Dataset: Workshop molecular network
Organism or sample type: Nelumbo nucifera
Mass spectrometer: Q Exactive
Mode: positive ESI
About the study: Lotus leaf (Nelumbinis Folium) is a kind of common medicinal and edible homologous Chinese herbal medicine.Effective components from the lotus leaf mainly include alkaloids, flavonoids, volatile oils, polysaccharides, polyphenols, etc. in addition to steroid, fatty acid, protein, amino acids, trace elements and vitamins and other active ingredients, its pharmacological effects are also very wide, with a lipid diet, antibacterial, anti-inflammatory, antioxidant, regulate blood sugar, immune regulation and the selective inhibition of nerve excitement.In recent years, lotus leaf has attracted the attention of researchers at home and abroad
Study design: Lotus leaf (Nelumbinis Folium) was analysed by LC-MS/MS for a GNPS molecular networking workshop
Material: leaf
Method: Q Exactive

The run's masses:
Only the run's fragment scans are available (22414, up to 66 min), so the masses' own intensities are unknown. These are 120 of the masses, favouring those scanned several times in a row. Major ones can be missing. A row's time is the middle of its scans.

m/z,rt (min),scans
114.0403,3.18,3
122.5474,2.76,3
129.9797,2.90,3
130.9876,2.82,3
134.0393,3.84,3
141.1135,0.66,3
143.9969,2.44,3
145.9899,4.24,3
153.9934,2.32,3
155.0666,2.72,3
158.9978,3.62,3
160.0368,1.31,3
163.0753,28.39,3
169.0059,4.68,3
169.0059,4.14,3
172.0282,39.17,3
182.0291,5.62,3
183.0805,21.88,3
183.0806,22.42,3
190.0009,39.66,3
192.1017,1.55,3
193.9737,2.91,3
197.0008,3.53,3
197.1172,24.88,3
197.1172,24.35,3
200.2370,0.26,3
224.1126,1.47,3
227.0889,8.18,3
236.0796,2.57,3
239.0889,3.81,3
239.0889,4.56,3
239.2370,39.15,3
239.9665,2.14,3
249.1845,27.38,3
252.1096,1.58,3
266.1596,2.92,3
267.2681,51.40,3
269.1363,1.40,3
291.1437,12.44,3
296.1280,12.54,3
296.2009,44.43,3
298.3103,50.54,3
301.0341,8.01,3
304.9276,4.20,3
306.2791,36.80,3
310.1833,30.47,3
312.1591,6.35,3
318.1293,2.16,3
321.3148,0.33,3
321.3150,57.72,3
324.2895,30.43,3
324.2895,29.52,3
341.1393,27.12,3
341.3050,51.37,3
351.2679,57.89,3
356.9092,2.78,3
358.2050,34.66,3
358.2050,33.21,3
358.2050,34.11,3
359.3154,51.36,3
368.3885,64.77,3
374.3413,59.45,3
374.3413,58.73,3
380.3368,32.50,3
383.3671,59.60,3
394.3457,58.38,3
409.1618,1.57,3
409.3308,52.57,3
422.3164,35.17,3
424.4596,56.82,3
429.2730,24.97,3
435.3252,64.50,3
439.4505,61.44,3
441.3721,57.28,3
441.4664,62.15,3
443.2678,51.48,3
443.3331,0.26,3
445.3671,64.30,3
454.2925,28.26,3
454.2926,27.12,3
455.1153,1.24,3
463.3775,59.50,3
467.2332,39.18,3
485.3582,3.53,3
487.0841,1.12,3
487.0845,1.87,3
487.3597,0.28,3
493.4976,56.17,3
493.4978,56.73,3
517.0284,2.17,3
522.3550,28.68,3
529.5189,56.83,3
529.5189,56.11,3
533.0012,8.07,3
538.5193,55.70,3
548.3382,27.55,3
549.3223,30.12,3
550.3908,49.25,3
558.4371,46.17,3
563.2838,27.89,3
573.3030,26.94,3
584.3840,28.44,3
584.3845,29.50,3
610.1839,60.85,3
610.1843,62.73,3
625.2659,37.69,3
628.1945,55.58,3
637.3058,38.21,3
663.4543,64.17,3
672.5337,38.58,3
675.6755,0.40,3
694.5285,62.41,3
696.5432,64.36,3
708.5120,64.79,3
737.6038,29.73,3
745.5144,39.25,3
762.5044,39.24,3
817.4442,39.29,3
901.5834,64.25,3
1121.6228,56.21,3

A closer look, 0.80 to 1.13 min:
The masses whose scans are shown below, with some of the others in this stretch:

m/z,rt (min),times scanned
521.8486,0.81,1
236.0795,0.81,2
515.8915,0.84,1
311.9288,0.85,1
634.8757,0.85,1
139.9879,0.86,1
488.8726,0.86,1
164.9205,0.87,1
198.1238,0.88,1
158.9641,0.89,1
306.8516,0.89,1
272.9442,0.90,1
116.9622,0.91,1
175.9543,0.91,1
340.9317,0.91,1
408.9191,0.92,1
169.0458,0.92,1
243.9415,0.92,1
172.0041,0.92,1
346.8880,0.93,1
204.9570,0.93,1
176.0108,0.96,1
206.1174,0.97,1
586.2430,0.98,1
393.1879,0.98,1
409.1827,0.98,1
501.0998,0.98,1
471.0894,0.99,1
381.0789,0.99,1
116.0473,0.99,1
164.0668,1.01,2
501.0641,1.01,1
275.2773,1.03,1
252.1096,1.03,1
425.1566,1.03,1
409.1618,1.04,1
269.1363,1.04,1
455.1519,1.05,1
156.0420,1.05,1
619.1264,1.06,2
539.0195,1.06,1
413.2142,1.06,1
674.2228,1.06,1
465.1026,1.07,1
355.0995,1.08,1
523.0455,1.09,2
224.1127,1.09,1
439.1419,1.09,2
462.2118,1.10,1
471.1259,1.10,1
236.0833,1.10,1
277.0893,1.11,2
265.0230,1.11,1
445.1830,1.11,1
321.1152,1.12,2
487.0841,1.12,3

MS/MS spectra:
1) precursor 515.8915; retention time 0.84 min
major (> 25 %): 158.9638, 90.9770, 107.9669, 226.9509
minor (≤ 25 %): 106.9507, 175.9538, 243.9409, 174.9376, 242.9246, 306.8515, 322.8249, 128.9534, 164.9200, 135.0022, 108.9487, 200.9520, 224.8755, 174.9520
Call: Reads as inorganic or metal-containing ion. Confidence 0.80.

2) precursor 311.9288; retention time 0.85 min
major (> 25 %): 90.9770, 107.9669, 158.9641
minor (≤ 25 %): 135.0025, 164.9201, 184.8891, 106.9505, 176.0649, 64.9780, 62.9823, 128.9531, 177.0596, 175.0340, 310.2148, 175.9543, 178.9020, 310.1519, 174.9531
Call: Reads as inorganic or metal-containing ion. Confidence 0.80.

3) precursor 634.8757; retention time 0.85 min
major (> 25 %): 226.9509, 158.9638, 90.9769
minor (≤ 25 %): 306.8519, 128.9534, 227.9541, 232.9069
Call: Reads as salt cluster ion. Confidence 0.80.

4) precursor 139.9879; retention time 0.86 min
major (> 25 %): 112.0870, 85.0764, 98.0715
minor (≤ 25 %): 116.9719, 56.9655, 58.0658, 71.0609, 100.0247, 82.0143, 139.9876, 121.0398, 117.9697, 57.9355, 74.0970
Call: No formula scored well. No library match.

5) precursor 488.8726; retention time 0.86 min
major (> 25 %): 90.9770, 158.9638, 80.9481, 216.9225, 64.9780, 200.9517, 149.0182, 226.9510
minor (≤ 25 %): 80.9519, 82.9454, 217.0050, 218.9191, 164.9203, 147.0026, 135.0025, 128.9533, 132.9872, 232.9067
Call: Reads as inorganic or metal-containing ion. Confidence 0.80.

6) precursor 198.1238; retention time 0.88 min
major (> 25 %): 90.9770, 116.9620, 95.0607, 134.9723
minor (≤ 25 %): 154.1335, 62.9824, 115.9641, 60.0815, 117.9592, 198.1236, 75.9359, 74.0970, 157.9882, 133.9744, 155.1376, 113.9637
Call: Ion formula probably C9H16N3O2+. The call may need more than this one scan. Much of the strong signal is not assigned to this ion.

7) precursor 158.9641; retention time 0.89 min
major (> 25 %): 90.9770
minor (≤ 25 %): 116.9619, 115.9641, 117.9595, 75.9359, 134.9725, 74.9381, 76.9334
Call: Reads as salt cluster ion. Confidence 0.65.

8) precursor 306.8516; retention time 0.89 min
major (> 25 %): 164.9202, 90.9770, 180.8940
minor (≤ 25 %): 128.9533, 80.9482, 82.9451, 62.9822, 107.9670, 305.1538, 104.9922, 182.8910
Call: Reads as inorganic or metal-containing ion. Confidence 0.80.

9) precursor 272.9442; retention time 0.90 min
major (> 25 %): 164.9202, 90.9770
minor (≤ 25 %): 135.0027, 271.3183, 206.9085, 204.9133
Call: Reads as inorganic or metal-containing ion. Confidence 0.80.

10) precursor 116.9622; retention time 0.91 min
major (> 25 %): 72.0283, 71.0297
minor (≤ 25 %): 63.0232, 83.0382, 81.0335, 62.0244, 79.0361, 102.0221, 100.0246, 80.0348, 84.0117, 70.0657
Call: No formula scored well. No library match.

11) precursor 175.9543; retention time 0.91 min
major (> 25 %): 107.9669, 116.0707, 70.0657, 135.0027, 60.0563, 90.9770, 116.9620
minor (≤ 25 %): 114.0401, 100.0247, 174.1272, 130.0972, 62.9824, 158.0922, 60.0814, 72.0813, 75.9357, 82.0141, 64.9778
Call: No formula scored well. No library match.

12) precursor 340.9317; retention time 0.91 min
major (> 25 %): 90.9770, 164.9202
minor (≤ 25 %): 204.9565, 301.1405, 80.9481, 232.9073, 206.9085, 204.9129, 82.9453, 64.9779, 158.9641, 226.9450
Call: Reads as inorganic or metal-containing ion. Confidence 0.80.

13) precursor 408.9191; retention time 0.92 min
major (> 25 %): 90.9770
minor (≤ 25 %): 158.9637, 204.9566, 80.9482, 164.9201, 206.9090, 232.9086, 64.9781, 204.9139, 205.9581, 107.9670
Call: Reads as inorganic or metal-containing ion. Confidence 0.80.

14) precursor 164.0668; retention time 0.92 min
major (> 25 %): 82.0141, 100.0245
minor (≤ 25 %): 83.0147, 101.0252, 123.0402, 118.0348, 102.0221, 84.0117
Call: Probably not a sample metabolite as such: magnesium adduct ion, MgC6H10N3O+. Confidence 0.87.

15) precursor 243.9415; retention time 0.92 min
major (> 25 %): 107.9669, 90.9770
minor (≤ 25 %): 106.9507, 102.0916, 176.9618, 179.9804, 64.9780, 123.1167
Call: Reads as inorganic or metal-containing ion. Confidence 0.80.

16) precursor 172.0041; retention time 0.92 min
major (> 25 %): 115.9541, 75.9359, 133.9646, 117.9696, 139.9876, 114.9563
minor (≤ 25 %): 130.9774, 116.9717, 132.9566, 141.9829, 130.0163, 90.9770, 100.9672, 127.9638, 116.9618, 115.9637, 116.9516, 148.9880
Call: Reads as inorganic or metal-containing ion. Confidence 0.65.

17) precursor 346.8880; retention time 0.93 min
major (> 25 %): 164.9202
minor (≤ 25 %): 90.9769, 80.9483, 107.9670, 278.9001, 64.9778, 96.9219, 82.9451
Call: Reads as inorganic or metal-containing ion. Confidence 0.80.

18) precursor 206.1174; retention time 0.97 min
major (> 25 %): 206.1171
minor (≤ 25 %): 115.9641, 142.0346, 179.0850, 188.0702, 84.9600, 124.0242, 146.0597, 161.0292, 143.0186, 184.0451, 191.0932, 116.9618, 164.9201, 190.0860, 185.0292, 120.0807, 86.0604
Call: Ion formula probably C12H16NO2+. The call may need more than this one scan.

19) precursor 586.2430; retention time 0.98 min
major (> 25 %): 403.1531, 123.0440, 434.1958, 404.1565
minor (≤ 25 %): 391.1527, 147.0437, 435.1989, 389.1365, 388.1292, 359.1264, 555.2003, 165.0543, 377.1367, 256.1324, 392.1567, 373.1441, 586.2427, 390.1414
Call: Ion C34H36NO8+, likely [M+H]+ of C34H35NO8; structure open.

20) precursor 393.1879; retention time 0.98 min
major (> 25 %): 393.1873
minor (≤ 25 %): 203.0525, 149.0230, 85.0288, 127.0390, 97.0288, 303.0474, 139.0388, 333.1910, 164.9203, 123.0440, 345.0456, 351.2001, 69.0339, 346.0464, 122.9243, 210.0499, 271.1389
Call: Ion formula probably C19H30NaO7+. Confidence 0.63.
Annotated peaks: 393.1873: C19H30NaO7+ (precursor); 333.1910: C16H29O7+; 203.0525: C6H12NaO6+; 149.0230: C8H5O3+; 139.0388: C7H7O3+; 127.0390: C6H7O3+; 123.0440: C7H7O2+; 97.0288: C5H5O2+; 85.0288: C4H5O2+; 69.0339: C4H5O+

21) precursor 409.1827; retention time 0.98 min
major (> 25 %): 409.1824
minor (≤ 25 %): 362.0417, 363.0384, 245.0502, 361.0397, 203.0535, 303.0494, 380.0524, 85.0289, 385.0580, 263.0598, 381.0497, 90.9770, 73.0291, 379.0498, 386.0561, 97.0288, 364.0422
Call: Small ions: 97.0288 C5H5O2+, 85.0289 C4H5O2+. No formula scored well. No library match.

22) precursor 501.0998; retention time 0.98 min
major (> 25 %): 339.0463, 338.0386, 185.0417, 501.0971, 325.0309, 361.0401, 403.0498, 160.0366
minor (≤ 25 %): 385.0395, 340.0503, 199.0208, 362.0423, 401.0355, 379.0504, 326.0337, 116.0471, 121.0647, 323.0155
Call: Small ions: 121.0647 C8H9O+. No formula scored well. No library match.

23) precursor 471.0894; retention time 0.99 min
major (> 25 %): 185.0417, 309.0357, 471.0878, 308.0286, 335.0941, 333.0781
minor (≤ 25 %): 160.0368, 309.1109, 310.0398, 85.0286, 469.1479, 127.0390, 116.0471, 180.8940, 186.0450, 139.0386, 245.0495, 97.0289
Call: [M+Na]+ of C21H20O11; probably Kaempferol-3-O-glucoside, O=c1c(OC2OC(CO)C(O)C(O)C2O)c(-c2ccc(O)cc2)oc2cc(O)cc(O)c12 or a near isomer. Confidence 0.77. Class: Flavonoids.
Annotated peaks: 471.0878: C21H20NaO11+ (precursor); 309.1109: C17H18NaO4+; 308.0286: C15H9NaO6+•; 185.0417: C6H10NaO5+; 139.0386: C7H7O3+; 127.0390: C6H7O3+; 97.0289: C5H5O2+; 85.0286: C4H5O2+

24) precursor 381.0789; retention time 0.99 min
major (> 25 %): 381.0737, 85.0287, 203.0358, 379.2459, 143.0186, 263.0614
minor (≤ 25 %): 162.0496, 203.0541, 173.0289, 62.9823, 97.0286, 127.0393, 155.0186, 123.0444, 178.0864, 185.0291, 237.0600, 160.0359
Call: Small ions: 127.0393 C6H7O3+, 123.0444 C7H7O2+, 97.0286 C5H5O2+, 85.0287 C4H5O2+. No formula scored well. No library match.

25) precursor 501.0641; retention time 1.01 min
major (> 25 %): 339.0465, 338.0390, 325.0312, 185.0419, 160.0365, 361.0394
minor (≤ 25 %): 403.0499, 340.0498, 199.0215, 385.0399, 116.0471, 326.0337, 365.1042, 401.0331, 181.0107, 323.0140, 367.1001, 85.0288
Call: Ion formula C21H18NaO13+; adduct and structure open.

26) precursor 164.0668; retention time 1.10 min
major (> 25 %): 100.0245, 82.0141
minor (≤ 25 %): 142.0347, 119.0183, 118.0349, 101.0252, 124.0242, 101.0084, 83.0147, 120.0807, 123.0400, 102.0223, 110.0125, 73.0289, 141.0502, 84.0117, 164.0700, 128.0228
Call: Probably not a sample metabolite as such: magnesium adduct ion, MgC6H10N3O+. This scan alone may not settle the call. Confidence 0.85.

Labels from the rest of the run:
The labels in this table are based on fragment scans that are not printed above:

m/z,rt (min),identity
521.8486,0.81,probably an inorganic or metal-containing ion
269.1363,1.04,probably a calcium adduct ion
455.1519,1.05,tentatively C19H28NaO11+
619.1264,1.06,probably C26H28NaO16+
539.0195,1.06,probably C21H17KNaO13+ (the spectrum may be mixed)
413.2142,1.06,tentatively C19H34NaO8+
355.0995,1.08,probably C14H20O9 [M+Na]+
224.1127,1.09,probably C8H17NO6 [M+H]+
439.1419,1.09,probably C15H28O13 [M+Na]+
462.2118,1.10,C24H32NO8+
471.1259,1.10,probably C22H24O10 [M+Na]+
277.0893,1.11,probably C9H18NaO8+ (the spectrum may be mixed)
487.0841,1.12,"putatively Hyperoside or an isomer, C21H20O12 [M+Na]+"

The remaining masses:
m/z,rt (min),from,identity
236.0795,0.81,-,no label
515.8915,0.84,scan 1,probably an inorganic or metal-containing ion
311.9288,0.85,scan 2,probably an inorganic or metal-containing ion
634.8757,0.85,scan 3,probably a salt cluster ion
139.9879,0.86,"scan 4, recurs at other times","no label (perhaps background, or a peak's tail)"
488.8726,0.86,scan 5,probably an inorganic or metal-containing ion
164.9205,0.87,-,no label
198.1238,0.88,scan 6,tentatively C9H16N3O2+ (the spectrum may be mixed)
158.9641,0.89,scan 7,probably a salt cluster ion
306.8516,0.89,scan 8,probably an inorganic or metal-containing ion
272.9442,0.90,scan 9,probably an inorganic or metal-containing ion
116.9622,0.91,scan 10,no label
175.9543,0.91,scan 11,no label
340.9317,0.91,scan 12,probably an inorganic or metal-containing ion
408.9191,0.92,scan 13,probably an inorganic or metal-containing ion
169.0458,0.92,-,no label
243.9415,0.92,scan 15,probably an inorganic or metal-containing ion
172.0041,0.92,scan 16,probably an inorganic or metal-containing ion
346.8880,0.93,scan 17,probably an inorganic or metal-containing ion
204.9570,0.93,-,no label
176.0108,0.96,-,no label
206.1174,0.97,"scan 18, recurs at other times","tentatively C12H16NO2+ (perhaps background, or a peak's tail)"
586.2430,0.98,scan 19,probably C34H35NO8 [M+H]+
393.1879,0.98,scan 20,tentatively C19H30NaO7+
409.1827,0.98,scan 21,no label
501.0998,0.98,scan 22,no label
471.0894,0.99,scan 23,"likely Kaempferol-3-O-glucoside or an isomer, C21H20O11 [M+Na]+"
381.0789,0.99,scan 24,no label
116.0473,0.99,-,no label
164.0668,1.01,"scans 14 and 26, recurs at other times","probably a magnesium adduct ion (perhaps background, or a peak's tail)"
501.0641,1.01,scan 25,probably C21H18NaO13+
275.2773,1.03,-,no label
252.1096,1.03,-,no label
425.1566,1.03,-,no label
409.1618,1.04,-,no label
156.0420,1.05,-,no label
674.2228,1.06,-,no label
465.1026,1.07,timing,probably [M+H]+ of the molecule that gives 487.0841 (putatively Hyperoside or an isomer)
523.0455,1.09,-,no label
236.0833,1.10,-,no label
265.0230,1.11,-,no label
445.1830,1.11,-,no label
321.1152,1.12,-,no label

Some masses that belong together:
- At 1.12 min, 2 masses probably come from one molecule, putatively Hyperoside or an isomer (C21H20O12): 487.0841 [M+Na]+ and 465.1026 [M+H]+.